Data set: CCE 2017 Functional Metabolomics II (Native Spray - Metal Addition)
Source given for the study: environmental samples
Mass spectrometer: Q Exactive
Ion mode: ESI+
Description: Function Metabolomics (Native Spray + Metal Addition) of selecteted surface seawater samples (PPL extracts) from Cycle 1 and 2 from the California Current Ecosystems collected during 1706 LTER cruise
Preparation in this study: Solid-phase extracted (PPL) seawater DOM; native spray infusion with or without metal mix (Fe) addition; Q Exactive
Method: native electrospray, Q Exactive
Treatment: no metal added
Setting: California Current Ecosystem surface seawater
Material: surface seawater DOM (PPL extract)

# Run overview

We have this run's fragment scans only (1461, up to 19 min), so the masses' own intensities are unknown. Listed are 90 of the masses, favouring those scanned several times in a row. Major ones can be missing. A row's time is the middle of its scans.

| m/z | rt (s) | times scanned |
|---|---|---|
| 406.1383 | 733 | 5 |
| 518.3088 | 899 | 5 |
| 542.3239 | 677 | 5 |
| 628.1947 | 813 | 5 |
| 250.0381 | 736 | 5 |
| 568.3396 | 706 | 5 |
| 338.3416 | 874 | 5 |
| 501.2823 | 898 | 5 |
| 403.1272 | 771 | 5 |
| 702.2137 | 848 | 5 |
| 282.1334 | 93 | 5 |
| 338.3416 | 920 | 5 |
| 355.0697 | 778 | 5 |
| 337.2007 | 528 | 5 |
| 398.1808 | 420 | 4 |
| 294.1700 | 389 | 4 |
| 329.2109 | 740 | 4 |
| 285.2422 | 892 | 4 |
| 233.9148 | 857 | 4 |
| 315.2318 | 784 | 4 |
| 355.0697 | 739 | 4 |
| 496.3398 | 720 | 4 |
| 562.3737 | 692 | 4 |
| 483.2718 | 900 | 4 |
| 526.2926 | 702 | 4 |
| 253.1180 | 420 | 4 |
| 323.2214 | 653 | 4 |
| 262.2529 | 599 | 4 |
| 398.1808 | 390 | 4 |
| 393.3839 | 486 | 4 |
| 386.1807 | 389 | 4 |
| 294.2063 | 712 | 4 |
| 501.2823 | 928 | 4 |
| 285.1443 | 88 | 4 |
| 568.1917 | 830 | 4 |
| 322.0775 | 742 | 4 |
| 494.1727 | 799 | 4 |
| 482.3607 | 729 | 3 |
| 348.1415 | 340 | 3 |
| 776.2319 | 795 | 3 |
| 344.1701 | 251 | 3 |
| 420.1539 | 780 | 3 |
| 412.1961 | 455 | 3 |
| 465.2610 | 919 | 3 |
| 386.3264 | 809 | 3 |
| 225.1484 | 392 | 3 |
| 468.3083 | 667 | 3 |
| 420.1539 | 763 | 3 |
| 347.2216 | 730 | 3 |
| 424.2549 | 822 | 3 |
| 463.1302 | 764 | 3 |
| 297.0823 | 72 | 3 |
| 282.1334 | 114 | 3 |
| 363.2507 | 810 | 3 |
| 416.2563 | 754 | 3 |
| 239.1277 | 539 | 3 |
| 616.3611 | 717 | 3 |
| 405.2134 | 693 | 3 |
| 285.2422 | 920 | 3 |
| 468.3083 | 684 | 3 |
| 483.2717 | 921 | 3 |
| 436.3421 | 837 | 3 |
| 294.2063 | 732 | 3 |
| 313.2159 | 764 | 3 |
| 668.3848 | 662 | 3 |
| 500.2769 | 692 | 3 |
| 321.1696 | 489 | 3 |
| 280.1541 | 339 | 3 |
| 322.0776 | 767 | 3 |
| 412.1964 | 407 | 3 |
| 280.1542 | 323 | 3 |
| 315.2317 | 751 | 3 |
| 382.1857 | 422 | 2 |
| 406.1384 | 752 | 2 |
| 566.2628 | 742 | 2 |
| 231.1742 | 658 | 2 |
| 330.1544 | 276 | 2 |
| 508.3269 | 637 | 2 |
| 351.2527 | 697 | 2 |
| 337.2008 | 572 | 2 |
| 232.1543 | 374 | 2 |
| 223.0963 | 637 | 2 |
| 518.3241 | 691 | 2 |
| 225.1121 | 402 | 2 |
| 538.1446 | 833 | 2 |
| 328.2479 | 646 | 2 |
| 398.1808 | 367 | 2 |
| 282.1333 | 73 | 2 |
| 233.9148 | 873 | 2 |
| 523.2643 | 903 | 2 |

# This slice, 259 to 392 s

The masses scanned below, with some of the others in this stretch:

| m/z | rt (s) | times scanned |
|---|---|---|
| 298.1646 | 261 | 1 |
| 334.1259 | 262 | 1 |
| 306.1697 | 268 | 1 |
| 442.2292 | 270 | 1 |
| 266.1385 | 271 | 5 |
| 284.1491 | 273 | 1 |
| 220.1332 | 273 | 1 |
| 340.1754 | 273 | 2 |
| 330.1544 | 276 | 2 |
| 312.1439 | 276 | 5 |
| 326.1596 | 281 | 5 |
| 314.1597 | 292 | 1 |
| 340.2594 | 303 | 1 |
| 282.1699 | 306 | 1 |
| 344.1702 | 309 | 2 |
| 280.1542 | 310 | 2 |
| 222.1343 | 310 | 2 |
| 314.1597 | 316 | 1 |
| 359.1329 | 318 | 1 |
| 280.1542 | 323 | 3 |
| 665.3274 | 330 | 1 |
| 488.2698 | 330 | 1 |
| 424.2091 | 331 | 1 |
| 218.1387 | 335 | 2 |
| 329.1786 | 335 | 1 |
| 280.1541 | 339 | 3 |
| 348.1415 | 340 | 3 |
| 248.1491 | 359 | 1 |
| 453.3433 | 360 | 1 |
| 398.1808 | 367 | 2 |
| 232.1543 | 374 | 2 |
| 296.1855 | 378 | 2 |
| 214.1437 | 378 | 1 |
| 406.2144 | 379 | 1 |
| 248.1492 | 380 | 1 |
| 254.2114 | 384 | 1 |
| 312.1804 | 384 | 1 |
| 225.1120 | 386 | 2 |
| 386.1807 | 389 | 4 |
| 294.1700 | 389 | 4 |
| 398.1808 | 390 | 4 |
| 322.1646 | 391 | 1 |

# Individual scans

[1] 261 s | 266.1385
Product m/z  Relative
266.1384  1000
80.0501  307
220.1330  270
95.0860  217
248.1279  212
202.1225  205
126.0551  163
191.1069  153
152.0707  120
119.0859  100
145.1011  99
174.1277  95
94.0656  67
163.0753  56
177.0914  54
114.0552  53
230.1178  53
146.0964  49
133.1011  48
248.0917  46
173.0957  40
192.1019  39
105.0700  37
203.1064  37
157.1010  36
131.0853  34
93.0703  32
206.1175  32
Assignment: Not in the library, but it fragments like 3-Pyrrolidineacetic acid, 2-carboxy-4-[(1Z,3E,5R)-5-carboxy-1-methyl-1,3-hexadien-1-yl]-, (2S,3S,4S)- (CC(=CC=CC(C)C(=O)O)C1CNC(C(=O)O)C1CC(=O)O) offset by -46.0055 = -CH2O2. (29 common, 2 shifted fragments) Likely C14H19NO4, observed as [M+H]+. Treat the relationship as a lead only.
Peak assignments: 266.1384 precursor; 248.1279 C14H18NO3+ (H2O lost); 230.1178 C14H16NO2+ (2 H2O lost); 220.1330 C13H18NO2+ (CH2O2 lost); 203.1064 C13H15O2+ (CH5NO2 lost); 202.1225 C13H16NO+ (CH2O2 + H2O lost); 192.1019 C11H14NO2+ (C3H6O2 lost); 191.1069 C12H15O2+ (C2H5NO2 lost); 174.1277 C12H16N+ (C2H4O4 lost); 173.0957 C12H13O+ (C2H7NO3 lost); 157.1010 C12H13+ (C2H7NO4 lost); 152.0707 C8H10NO2+ (C6H10O2 lost); 146.0964 C10H12N+ (C4H8O4 lost); 131.0853 C10H11+ (C4H9NO4 lost); 126.0551 C6H8NO2+ (C8H12O2 lost); 119.0859 C9H11+ (C5H9NO4 lost); 105.0700 C8H9+ (C6H11NO4 lost); 95.0860 C7H11+ (C7H9NO4 lost); 94.0656 C6H8N+ (C8H12O4 lost); 93.0703 C7H9+ (C7H11NO4 lost); 80.0501 C5H6N+ (C9H14O4 lost)

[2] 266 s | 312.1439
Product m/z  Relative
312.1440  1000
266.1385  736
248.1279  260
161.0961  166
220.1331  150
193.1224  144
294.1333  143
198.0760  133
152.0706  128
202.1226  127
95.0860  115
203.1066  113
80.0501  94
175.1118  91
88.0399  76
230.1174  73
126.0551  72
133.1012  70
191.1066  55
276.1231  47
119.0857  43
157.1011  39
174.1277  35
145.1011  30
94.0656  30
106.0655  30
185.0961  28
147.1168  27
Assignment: Level 2: 3-Pyrrolidineacetic acid, 2-carboxy-4-[(1Z,3E,5R)-5-carboxy-1-methyl-1,3-hexadien-1-yl]-, (2S,3S,4S)- | C15H21NO6 | [M+H]+ | CC(=CC=CC(C)C(=O)O)C1CNC(C(=O)O)C1CC(=O)O.
Peak assignments: 312.1440 precursor; 276.1231 C15H18NO4+ (2 H2O lost); 266.1385 C14H20NO4+ (CH2O2 lost); 248.1279 C14H18NO3+ (CH2O2 + H2O lost); 230.1174 C14H16NO2+; 220.1331 C13H18NO2+ (C2H4O4 lost); 203.1066 C13H15O2+ (C2H7NO4 lost); 202.1226 C13H16NO+ (C2H6O5 lost); 198.0760 C9H12NO4+ (C6H10O2 lost); 193.1224 C12H17O2+ (C3H5NO4 lost); 191.1066 C12H15O2+ (C3H7NO4 lost); 185.0961 C13H13O+; 175.1118 C12H15O+ (C3H7NO5 lost); 174.1277 C12H16N+ (C3H6O6 lost); 161.0961 C11H13O+ (C4H9NO5 lost); 157.1011 C12H13+ (C3H9NO6 lost); 152.0706 C8H10NO2+ (C7H12O4 lost); 147.1168 C11H15+ (C4H7NO6 lost); 126.0551 C6H8NO2+ (C9H14O4 lost); 119.0857 C9H11+ (C6H11NO6 lost); 106.0655 C7H8N+; 95.0860 C7H11+; 94.0656 C6H8N+; 88.0399 C3H6NO2+; 80.0501 C5H6N+

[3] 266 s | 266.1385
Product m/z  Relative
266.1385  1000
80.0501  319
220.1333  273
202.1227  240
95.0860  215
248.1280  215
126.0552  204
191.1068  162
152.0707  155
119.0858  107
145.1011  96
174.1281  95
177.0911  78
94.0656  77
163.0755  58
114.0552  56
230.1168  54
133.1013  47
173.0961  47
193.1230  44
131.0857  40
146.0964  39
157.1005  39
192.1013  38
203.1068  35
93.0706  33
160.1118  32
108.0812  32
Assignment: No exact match. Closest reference: 3-Pyrrolidineacetic acid, 2-carboxy-4-[(1Z,3E,5R)-5-carboxy-1-methyl-1,3-hexadien-1-yl]-, (2S,3S,4S)-, CC(=CC=CC(C)C(=O)O)C1CNC(C(=O)O)C1CC(=O)O ([M+H]+ 312.1442), shifted by -46.0055 (-CH2O2). (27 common, 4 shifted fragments) Likely C14H19NO4, observed as [M+H]+. The link is tentative.
Peak assignments: 266.1385 precursor; 248.1280 C14H18NO3+ (H2O lost); 220.1333 C13H18NO2+ (CH2O2 lost); 203.1068 C13H15O2+ (CH5NO2 lost); 202.1227 C13H16NO+ (CH2O2 + H2O lost); 193.1230 C12H17O2+ (C2H3NO2 lost); 191.1068 C12H15O2+ (C2H5NO2 lost); 174.1281 C12H16N+ (C2H4O4 lost); 173.0961 C12H13O+ (C2H7NO3 lost); 160.1118 C11H14N+ (C3H6O4 lost); 152.0707 C8H10NO2+ (C6H10O2 lost); 146.0964 C10H12N+ (C4H8O4 lost); 131.0857 C10H11+ (C4H9NO4 lost); 126.0552 C6H8NO2+ (C8H12O2 lost); 119.0858 C9H11+ (C5H9NO4 lost); 95.0860 C7H11+ (C7H9NO4 lost); 94.0656 C6H8N+ (C8H12O4 lost); 93.0706 C7H9+ (C7H11NO4 lost); 80.0501 C5H6N+ (C9H14O4 lost)

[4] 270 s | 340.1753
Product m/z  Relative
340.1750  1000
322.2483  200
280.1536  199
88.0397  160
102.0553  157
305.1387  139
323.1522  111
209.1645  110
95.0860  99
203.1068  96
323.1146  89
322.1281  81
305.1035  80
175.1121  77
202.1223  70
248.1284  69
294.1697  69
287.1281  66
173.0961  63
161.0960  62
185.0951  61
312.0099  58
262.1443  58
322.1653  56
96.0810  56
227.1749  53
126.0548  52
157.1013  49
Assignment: Tentative composition C17H26NO6+.
Peak assignments: 340.1750 precursor; 322.1653 C17H24NO5+ (H2O lost); 305.1387 C17H21O5+ (H2O + NH3 lost); 287.1281 C17H19O4+ (2 H2O + NH3 lost); 262.1443 C15H20NO3+ (C2H6O3 lost); 248.1284 C14H18NO3+ (C3H8O3 lost); 203.1068 C13H15O2+ (C4H11NO4 lost); 202.1223 C13H16NO+ (C4H10O5 lost); 175.1121 C12H15O+ (C5H11NO5 lost); 173.0961 C12H13O+ (C5H13NO5 lost); 161.0960 C11H13O+ (C6H13NO5 lost); 157.1013 C12H13+ (C5H13NO6 lost); 126.0548 C6H8NO2+; 102.0553 C4H8NO2+; 96.0810 C6H10N+; 95.0860 C7H11+; 88.0397 C3H6NO2+

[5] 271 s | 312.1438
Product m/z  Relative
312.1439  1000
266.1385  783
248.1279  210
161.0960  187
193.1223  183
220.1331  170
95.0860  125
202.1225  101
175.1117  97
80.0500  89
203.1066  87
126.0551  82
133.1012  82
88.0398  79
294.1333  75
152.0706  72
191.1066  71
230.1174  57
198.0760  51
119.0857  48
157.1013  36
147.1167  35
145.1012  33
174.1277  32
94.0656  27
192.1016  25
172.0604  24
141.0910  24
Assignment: 3-Pyrrolidineacetic acid, 2-carboxy-4-[(1Z,3E,5R)-5-carboxy-1-methyl-1,3-hexadien-1-yl]-, (2S,3S,4S)-, C15H21NO6, [M+H]+, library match (level 2). SMILES CC(=CC=CC(C)C(=O)O)C1CNC(C(=O)O)C1CC(=O)O. (Organic acids and derivatives > Carboxylic acids and derivatives).
Peak assignments: 312.1439 precursor; 266.1385 C14H20NO4+ (CH2O2 lost); 248.1279 C14H18NO3+ (CH2O2 + H2O lost); 230.1174 C14H16NO2+; 220.1331 C13H18NO2+ (C2H4O4 lost); 203.1066 C13H15O2+ (C2H7NO4 lost); 202.1225 C13H16NO+ (C2H6O5 lost); 198.0760 C9H12NO4+ (C6H10O2 lost); 193.1223 C12H17O2+ (C3H5NO4 lost); 192.1016 C11H14NO2+ (C4H8O4 lost); 191.1066 C12H15O2+ (C3H7NO4 lost); 175.1117 C12H15O+ (C3H7NO5 lost); 174.1277 C12H16N+ (C3H6O6 lost); 172.0604 C7H10NO4+ (*C1CNC(C(=O)O)C1CC(=O)O); 161.0960 C11H13O+ (C4H9NO5 lost); 157.1013 C12H13+ (C3H9NO6 lost); 152.0706 C8H10NO2+ (C7H12O4 lost); 147.1167 C11H15+ (C4H7NO6 lost); 141.0910 C8H13O2+ (*C(C)=CC=CC(C)C(=O)O); 126.0551 C6H8NO2+ (C9H14O4 lost); 119.0857 C9H11+ (C6H11NO6 lost); 95.0860 C7H11+; 94.0656 C6H8N+; 88.0398 C3H6NO2+; 80.0500 C5H6N+

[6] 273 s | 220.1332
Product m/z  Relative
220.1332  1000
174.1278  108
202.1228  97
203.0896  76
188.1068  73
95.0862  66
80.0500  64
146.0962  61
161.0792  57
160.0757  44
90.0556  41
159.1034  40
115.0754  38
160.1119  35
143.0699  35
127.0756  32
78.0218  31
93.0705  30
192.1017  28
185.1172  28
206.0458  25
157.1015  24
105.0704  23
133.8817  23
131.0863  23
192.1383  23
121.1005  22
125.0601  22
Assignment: Ion C13H18NO2+, likely [M+H]+ of C13H17NO2; structure open.
Structure candidates for C13H17NO2 [M+H]+, most likely first: Pethidinic acid, CN1CCC(C(=O)O)(c2ccccc2)CC1 (18%); other (82%)
Peak assignments: 220.1332 precursor; 202.1228 C13H16NO+ (H2O lost); 192.1383 C12H18NO+ (CO lost); 192.1017 C11H14NO2+ (C2H4 lost); 188.1068 C12H14NO+ (CH4O lost); 174.1278 C12H16N+ (CH2O2 lost); 160.1119 C11H14N+ (C2H4O2 lost); 160.0757 C10H10NO+ (C3H8O lost); 157.1015 C12H13+ (CH5NO2 lost); 146.0962 C10H12N+ (C3H6O2 lost); 131.0863 C10H11+ (C3H7NO2 lost); 127.0756 C7H11O2+ (C6H7N lost); 125.0601 C7H9O2+ (C6H9N lost); 115.0754 C6H11O2+ (C7H7N lost); 105.0704 C8H9+ (C5H9NO2 lost); 95.0862 C7H11+ (C6H7NO2 lost); 93.0705 C7H9+ (C6H9NO2 lost); 90.0556 C3H8NO2+ (C10H10 lost); 80.0500 C5H6N+ (C8H12O2 lost)

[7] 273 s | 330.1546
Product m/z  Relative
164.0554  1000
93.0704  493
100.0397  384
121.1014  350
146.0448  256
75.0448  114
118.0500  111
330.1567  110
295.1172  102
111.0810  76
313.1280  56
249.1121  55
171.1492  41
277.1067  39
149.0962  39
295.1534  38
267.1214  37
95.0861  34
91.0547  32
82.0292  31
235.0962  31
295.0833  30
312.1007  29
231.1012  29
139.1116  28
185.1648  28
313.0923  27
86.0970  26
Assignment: The ion is C15H24NO7+.
Peak assignments: 330.1567 precursor; 313.1280 C15H21O7+ (NH3 lost); 249.1121 C14H17O4+; 164.0554 C5H10NO5+ (C10H14O2 lost); 146.0448 C5H8NO4+ (C10H16O3 lost); 118.0500 C4H8NO3+; 111.0810 C7H11O+; 100.0397 C4H6NO2+; 93.0704 C7H9+; 75.0448 C3H7O2+

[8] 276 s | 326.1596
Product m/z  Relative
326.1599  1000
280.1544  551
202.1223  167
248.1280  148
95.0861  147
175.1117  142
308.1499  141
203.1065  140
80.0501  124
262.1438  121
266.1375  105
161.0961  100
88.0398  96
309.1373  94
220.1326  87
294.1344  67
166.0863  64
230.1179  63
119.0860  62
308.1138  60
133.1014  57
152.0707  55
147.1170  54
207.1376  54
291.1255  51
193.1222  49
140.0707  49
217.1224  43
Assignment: Ion C16H24NO6+, likely [M+H]+ of C16H23NO6; structure open. Likely class: Carboxylic acids and derivatives.
Peak assignments: 326.1599 precursor; 308.1499 C16H22NO5+ (H2O lost); 294.1344 C15H20NO5+ (CH4O lost); 280.1544 C15H22NO4+ (CH2O2 lost); 262.1438 C15H20NO3+ (CH2O2 + H2O lost); 248.1280 C14H18NO3+ (C2H6O3 lost); 230.1179 C14H16NO2+; 217.1224 C14H17O2+ (C2H7NO4 lost); 207.1376 C13H19O2+ (C3H5NO4 lost); 203.1065 C13H15O2+ (C3H9NO4 lost); 202.1223 C13H16NO+ (C3H8O5 lost); 193.1222 C12H17O2+ (C4H7NO4 lost); 175.1117 C12H15O+ (C4H9NO5 lost); 166.0863 C9H12NO2+ (C7H12O4 lost); 161.0961 C11H13O+ (C5H11NO5 lost); 152.0707 C8H10NO2+ (C8H14O4 lost); 147.1170 C11H15+ (C5H9NO6 lost); 140.0707 C7H10NO2+ (C9H14O4 lost); 119.0860 C9H11+; 95.0861 C7H11+; 88.0398 C3H6NO2+; 80.0501 C5H6N+

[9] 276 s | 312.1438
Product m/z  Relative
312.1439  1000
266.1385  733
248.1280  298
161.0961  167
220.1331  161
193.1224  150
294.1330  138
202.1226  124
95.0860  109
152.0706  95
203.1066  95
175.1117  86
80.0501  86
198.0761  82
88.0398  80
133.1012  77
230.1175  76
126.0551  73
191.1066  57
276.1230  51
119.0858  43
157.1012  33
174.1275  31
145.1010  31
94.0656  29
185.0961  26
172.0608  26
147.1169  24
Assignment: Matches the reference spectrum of 3-Pyrrolidineacetic acid, 2-carboxy-4-[(1Z,3E,5R)-5-carboxy-1-methyl-1,3-hexadien-1-yl]-, (2S,3S,4S)-. Formula C15H21NO6, ion [M+H]+, structure CC(=CC=CC(C)C(=O)O)C1CNC(C(=O)O)C1CC(=O)O. Compound class: Organic acids and derivatives > Carboxylic acids and derivatives.
Peak assignments: 312.1439 precursor; 276.1230 C15H18NO4+ (2 H2O lost); 266.1385 C14H20NO4+ (CH2O2 lost); 248.1280 C14H18NO3+ (CH2O2 + H2O lost); 230.1175 C14H16NO2+; 220.1331 C13H18NO2+ (C2H4O4 lost); 203.1066 C13H15O2+ (C2H7NO4 lost); 202.1226 C13H16NO+ (C2H6O5 lost); 198.0761 C9H12NO4+ (C6H10O2 lost); 193.1224 C12H17O2+ (C3H5NO4 lost); 191.1066 C12H15O2+ (C3H7NO4 lost); 185.0961 C13H13O+; 175.1117 C12H15O+ (C3H7NO5 lost); 174.1275 C12H16N+ (C3H6O6 lost); 172.0608 C7H10NO4+ (*C1CNC(C(=O)O)C1CC(=O)O); 161.0961 C11H13O+ (C4H9NO5 lost); 157.1012 C12H13+ (C3H9NO6 lost); 152.0706 C8H10NO2+ (C7H12O4 lost); 147.1169 C11H15+ (C4H7NO6 lost); 126.0551 C6H8NO2+ (C9H14O4 lost); 119.0858 C9H11+ (C6H11NO6 lost); 95.0860 C7H11+; 94.0656 C6H8N+; 88.0398 C3H6NO2+; 80.0501 C5H6N+

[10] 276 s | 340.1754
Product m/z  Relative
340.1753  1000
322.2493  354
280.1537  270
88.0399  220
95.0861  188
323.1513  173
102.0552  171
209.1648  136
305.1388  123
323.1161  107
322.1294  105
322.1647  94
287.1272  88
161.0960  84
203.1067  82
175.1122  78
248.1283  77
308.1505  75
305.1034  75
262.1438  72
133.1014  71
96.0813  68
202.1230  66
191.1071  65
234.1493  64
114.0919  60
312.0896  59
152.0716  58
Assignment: Tentative composition C17H26NO6+.
Peak assignments: 340.1753 precursor; 322.1647 C17H24NO5+ (H2O lost); 308.1505 C16H22NO5+ (CH4O lost); 305.1388 C17H21O5+ (H2O + NH3 lost); 262.1438 C15H20NO3+ (C2H6O3 lost); 248.1283 C14H18NO3+ (C3H8O3 lost); 234.1493 C14H20NO2+ (C3H6O4 lost); 203.1067 C13H15O2+ (C4H11NO4 lost); 202.1230 C13H16NO+ (C4H10O5 lost); 191.1071 C12H15O2+ (C5H11NO4 lost); 175.1122 C12H15O+ (C5H11NO5 lost); 161.0960 C11H13O+ (C6H13NO5 lost); 152.0716 C8H10NO2+ (C9H16O4 lost); 114.0919 C6H12NO+; 102.0552 C4H8NO2+; 96.0813 C6H10N+; 95.0861 C7H11+; 88.0399 C3H6NO2+

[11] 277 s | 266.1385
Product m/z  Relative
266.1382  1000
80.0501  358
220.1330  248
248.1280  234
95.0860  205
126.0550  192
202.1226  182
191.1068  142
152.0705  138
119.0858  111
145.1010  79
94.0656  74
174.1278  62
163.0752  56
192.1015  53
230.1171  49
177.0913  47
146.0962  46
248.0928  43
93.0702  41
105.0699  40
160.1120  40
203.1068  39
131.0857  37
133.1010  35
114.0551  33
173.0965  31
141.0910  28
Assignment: The ion is C14H20NO4+.
Peak assignments: 266.1382 precursor; 248.1280 C14H18NO3+ (H2O lost); 220.1330 C13H18NO2+ (CH2O2 lost); 203.1068 C13H15O2+ (CH5NO2 lost); 202.1226 C13H16NO+ (CH2O2 + H2O lost); 192.1015 C11H14NO2+ (C3H6O2 lost); 191.1068 C12H15O2+ (C2H5NO2 lost); 177.0913 C11H13O2+ (C3H7NO2 lost); 174.1278 C12H16N+ (C2H4O4 lost); 173.0965 C12H13O+ (C2H7NO3 lost); 163.0752 C10H11O2+ (C4H9NO2 lost); 160.1120 C11H14N+ (C3H6O4 lost); 152.0705 C8H10NO2+ (C6H10O2 lost); 146.0962 C10H12N+ (C4H8O4 lost); 141.0910 C8H13O2+ (C6H7NO2 lost); 131.0857 C10H11+ (C4H9NO4 lost); 126.0550 C6H8NO2+ (C8H12O2 lost); 119.0858 C9H11+ (C5H9NO4 lost); 114.0551 C5H8NO2+ (C9H12O2 lost); 105.0699 C8H9+ (C6H11NO4 lost); 95.0860 C7H11+ (C7H9NO4 lost); 94.0656 C6H8N+ (C8H12O4 lost); 93.0702 C7H9+ (C7H11NO4 lost); 80.0501 C5H6N+ (C9H14O4 lost)

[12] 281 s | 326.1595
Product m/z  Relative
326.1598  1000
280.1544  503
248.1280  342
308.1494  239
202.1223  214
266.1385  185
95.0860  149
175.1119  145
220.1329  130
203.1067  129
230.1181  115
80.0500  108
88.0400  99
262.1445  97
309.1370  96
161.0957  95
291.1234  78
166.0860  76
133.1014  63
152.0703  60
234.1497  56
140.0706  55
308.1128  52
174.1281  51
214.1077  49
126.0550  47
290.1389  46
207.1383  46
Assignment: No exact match. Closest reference: 3-Pyrrolidineacetic acid, 2-carboxy-4-[(1Z,3E,5R)-5-carboxy-1-methyl-1,3-hexadien-1-yl]-, (2S,3S,4S)-, CC(=CC=CC(C)C(=O)O)C1CNC(C(=O)O)C1CC(=O)O ([M+H]+ 312.1442), shifted by +14.0157 (+CH2). (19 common, 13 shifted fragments) Likely C16H23NO6, observed as [M+H]+. Likely change: one more CH2 (methylated form or homolog). The link is tentative.
Peak assignments: 326.1598 precursor; 308.1494 C16H22NO5+ (H2O lost); 290.1389 C16H20NO4+ (2 H2O lost); 280.1544 C15H22NO4+ (CH2O2 lost); 266.1385 C14H20NO4+ (C2H4O2 lost); 262.1445 C15H20NO3+ (CH2O2 + H2O lost); 248.1280 C14H18NO3+ (C2H6O3 lost); 234.1497 C14H20NO2+ (C2H4O4 lost); 230.1181 C14H16NO2+; 220.1329 C13H18NO2+ (C3H6O4 lost); 207.1383 C13H19O2+ (C3H5NO4 lost); 203.1067 C13H15O2+ (C3H9NO4 lost); 202.1223 C13H16NO+ (C3H8O5 lost); 175.1119 C12H15O+ (C4H9NO5 lost); 174.1281 C12H16N+ (C4H8O6 lost); 166.0860 C9H12NO2+ (C7H12O4 lost); 161.0957 C11H13O+ (C5H11NO5 lost); 152.0703 C8H10NO2+ (C8H14O4 lost); 140.0706 C7H10NO2+ (C9H14O4 lost); 126.0550 C6H8NO2+; 95.0860 C7H11+; 88.0400 C3H6NO2+; 80.0500 C5H6N+

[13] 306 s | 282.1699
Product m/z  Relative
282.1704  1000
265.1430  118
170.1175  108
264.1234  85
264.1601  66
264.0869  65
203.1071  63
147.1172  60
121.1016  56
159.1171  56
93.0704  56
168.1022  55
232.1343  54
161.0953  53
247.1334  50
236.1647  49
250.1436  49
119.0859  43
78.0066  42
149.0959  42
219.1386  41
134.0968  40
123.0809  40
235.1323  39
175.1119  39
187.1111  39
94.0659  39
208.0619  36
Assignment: The ion is C15H24NO4+.
Peak assignments: 282.1704 precursor; 264.1601 C15H22NO3+ (H2O lost); 250.1436 C14H20NO3+ (CH4O lost); 247.1334 C15H19O3+ (H2O + NH3 lost); 236.1647 C14H22NO2+ (CH2O2 lost); 232.1343 C14H18NO2+; 219.1386 C14H19O2+ (CH5NO2 lost); 203.1071 C13H15O2+; 175.1119 C12H15O+ (C3H9NO3 lost); 170.1175 C9H16NO2+ (C6H8O2 lost); 168.1022 C9H14NO2+ (C6H10O2 lost); 159.1171 C12H15+ (C3H9NO4 lost); 149.0959 C10H13O+ (C5H11NO3 lost); 147.1172 C11H15+ (C4H9NO4 lost); 134.0968 C9H12N+ (C6H12O4 lost); 123.0809 C8H11O+ (C7H13NO3 lost); 119.0859 C9H11+ (C6H13NO4 lost); 94.0659 C6H8N+ (C9H16O4 lost); 93.0704 C7H9+ (C8H15NO4 lost)

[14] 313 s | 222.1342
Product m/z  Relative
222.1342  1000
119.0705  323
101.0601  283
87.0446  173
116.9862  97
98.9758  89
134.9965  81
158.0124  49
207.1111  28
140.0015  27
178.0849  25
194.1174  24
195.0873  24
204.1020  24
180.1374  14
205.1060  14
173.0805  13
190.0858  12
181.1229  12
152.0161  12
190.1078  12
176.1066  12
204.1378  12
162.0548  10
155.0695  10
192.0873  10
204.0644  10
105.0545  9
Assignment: Tentative composition C9H20NO5+. This spectrum alone may not be enough to confirm it.
Structure candidates for C9H16O5 [M+NH4]+, most likely first: 3-(3-hydroxybutanoyloxy)pentanoic acid, CCC(CC(=O)O)OC(=O)CC(C)O (7%); 3-(3-hydroxypentanoyloxy)butanoic acid, CCC(O)CC(=O)OC(C)CC(=O)O (3%); other (90%)
Peak assignments: 222.1342 precursor; 119.0705 C5H11O3+ (C4H9NO2 lost); 101.0601 C5H9O2+ (C4H11NO3 lost); 87.0446 C4H7O2+ (C5H13NO3 lost)

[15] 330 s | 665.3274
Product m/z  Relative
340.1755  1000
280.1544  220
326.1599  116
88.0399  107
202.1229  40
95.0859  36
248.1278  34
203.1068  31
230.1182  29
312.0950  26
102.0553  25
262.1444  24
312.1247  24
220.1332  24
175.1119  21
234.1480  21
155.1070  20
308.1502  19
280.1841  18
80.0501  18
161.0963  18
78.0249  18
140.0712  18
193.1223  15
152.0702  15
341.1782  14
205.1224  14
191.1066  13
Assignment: By mass alone: 88.0399 C3H6NO2+. Candidate ion formulas, none certain: C33H49N2O12+ 0.21.

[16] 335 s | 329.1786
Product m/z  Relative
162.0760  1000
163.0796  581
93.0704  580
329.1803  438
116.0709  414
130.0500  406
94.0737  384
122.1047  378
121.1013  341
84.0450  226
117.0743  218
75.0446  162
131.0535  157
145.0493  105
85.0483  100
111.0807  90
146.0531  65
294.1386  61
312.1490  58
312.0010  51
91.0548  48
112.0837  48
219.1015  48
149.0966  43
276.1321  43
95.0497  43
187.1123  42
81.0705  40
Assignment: By mass alone: 130.0500 C5H8NO3+, 116.0709 C5H10NO2+, 111.0807 C7H11O+, 93.0704 C7H9+, 84.0450 C4H6NO+, 75.0446 C3H7O2+.

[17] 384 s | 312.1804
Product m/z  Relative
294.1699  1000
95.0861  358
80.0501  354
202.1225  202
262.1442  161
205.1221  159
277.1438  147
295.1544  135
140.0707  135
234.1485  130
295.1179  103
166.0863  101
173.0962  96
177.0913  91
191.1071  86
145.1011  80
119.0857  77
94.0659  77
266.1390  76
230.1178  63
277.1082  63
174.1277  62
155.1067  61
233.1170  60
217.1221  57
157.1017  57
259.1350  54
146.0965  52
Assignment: The ion is C16H26NO5+. Another ion of the same compound would help confirm this.
Peak assignments: 295.1544 C16H23O5+ (NH3 lost); 294.1699 C16H24NO4+ (H2O lost); 277.1438 C16H21O4+ (H2O + NH3 lost); 266.1390 C14H20NO4+ (C2H6O lost); 262.1442 C15H20NO3+; 233.1170 C14H17O3+; 230.1178 C14H16NO2+; 217.1221 C14H17O2+; 205.1221 C13H17O2+ (C3H9NO3 lost); 202.1225 C13H16NO+; 191.1071 C12H15O2+ (C4H11NO3 lost); 177.0913 C11H13O2+ (C5H13NO3 lost); 174.1277 C12H16N+ (C4H10O5 lost); 166.0863 C9H12NO2+ (C7H14O3 lost); 157.1017 C12H13+; 155.1067 C9H15O2+ (C7H11NO3 lost); 146.0965 C10H12N+ (C6H14O5 lost); 140.0707 C7H10NO2+ (C9H16O3 lost); 119.0857 C9H11+ (C7H15NO5 lost); 95.0861 C7H11+; 94.0659 C6H8N+; 80.0501 C5H6N+

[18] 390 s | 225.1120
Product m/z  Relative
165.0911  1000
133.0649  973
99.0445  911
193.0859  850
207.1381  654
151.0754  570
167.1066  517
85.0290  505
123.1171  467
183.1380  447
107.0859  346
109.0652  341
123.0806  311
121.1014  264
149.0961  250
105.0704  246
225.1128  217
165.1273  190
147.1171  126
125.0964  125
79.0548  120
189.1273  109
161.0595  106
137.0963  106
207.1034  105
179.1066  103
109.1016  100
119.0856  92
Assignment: The ion is C12H17O4+.
Peak assignments: 225.1128 precursor; 193.0859 C11H13O3+ (CH4O lost); 179.1066 C11H15O2+ (CH2O2 lost); 167.1066 C10H15O2+ (C2H2O2 lost); 165.0911 C10H13O2+ (C2H4O2 lost); 161.0595 C10H9O2+; 151.0754 C9H11O2+ (C3H6O2 lost); 149.0961 C10H13O+ (C2H4O3 lost); 147.1171 C11H15+ (CH2O4 lost); 137.0963 C9H13O+ (C3H4O3 lost); 133.0649 C9H9O+ (C3H8O3 lost); 125.0964 C8H13O+ (C4H4O3 lost); 123.1171 C9H15+ (C3H2O4 lost); 123.0806 C8H11O+ (C4H6O3 lost); 119.0856 C9H11+ (C3H6O4 lost); 109.1016 C8H13+ (C4H4O4 lost); 109.0652 C7H9O+ (C5H8O3 lost); 107.0859 C8H11+ (C4H6O4 lost); 105.0704 C8H9+ (C4H8O4 lost); 99.0445 C5H7O2+ (C7H10O2 lost); 85.0290 C4H5O2+ (C8H12O2 lost); 79.0548 C6H7+ (C6H10O4 lost)

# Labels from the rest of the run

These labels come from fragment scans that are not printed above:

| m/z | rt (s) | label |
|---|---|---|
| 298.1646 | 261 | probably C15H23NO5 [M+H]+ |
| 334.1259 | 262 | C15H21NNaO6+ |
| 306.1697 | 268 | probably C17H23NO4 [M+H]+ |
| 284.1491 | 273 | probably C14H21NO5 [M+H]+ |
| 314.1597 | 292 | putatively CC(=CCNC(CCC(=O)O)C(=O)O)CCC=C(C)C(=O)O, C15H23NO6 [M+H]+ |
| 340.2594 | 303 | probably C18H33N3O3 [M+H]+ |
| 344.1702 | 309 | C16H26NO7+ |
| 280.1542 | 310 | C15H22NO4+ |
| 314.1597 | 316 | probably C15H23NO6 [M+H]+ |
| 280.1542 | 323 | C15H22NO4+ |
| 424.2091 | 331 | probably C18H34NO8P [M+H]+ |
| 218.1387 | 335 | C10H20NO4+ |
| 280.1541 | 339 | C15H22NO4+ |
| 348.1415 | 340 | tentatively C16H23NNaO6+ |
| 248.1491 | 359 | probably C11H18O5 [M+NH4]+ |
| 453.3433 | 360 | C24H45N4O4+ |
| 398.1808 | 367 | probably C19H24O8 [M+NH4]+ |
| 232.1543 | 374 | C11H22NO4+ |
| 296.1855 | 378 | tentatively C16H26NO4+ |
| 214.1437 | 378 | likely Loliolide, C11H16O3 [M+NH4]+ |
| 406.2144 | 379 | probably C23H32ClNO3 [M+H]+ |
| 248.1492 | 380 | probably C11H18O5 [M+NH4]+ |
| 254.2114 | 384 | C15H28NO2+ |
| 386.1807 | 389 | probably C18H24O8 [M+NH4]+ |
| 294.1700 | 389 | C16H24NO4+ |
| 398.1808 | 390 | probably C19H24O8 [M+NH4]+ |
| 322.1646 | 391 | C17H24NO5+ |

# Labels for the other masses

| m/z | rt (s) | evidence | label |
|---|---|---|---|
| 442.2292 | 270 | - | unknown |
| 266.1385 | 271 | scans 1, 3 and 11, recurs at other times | probably C14H19NO4 [M+H]+ (perhaps background, or a peak's tail) |
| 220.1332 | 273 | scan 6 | probably C13H17NO2 [M+H]+ |
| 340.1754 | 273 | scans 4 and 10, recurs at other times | tentatively C17H26NO6+ (perhaps background, or a peak's tail) |
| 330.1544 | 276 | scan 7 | C15H24NO7+ |
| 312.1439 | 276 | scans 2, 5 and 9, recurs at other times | putatively 3-Pyrrolidineacetic acid, 2-carboxy-4-[(1Z,3E,5R)-5-carboxy-1-methyl-1,3-hexadien-1-yl]-, (2S,3S,4S)-, C15H21NO6 [M+H]+ (perhaps background, or a peak's tail) |
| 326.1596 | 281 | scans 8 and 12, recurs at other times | probably C16H23NO6 [M+H]+ (perhaps background, or a peak's tail) |
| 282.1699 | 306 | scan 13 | C15H24NO4+ |
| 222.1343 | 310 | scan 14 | tentatively C9H20NO5+ |
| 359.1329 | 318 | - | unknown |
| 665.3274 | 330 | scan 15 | unknown |
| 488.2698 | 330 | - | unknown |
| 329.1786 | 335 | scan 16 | unknown |
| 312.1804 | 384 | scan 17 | probably C16H26NO5+ |
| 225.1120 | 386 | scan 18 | C12H17O4+ |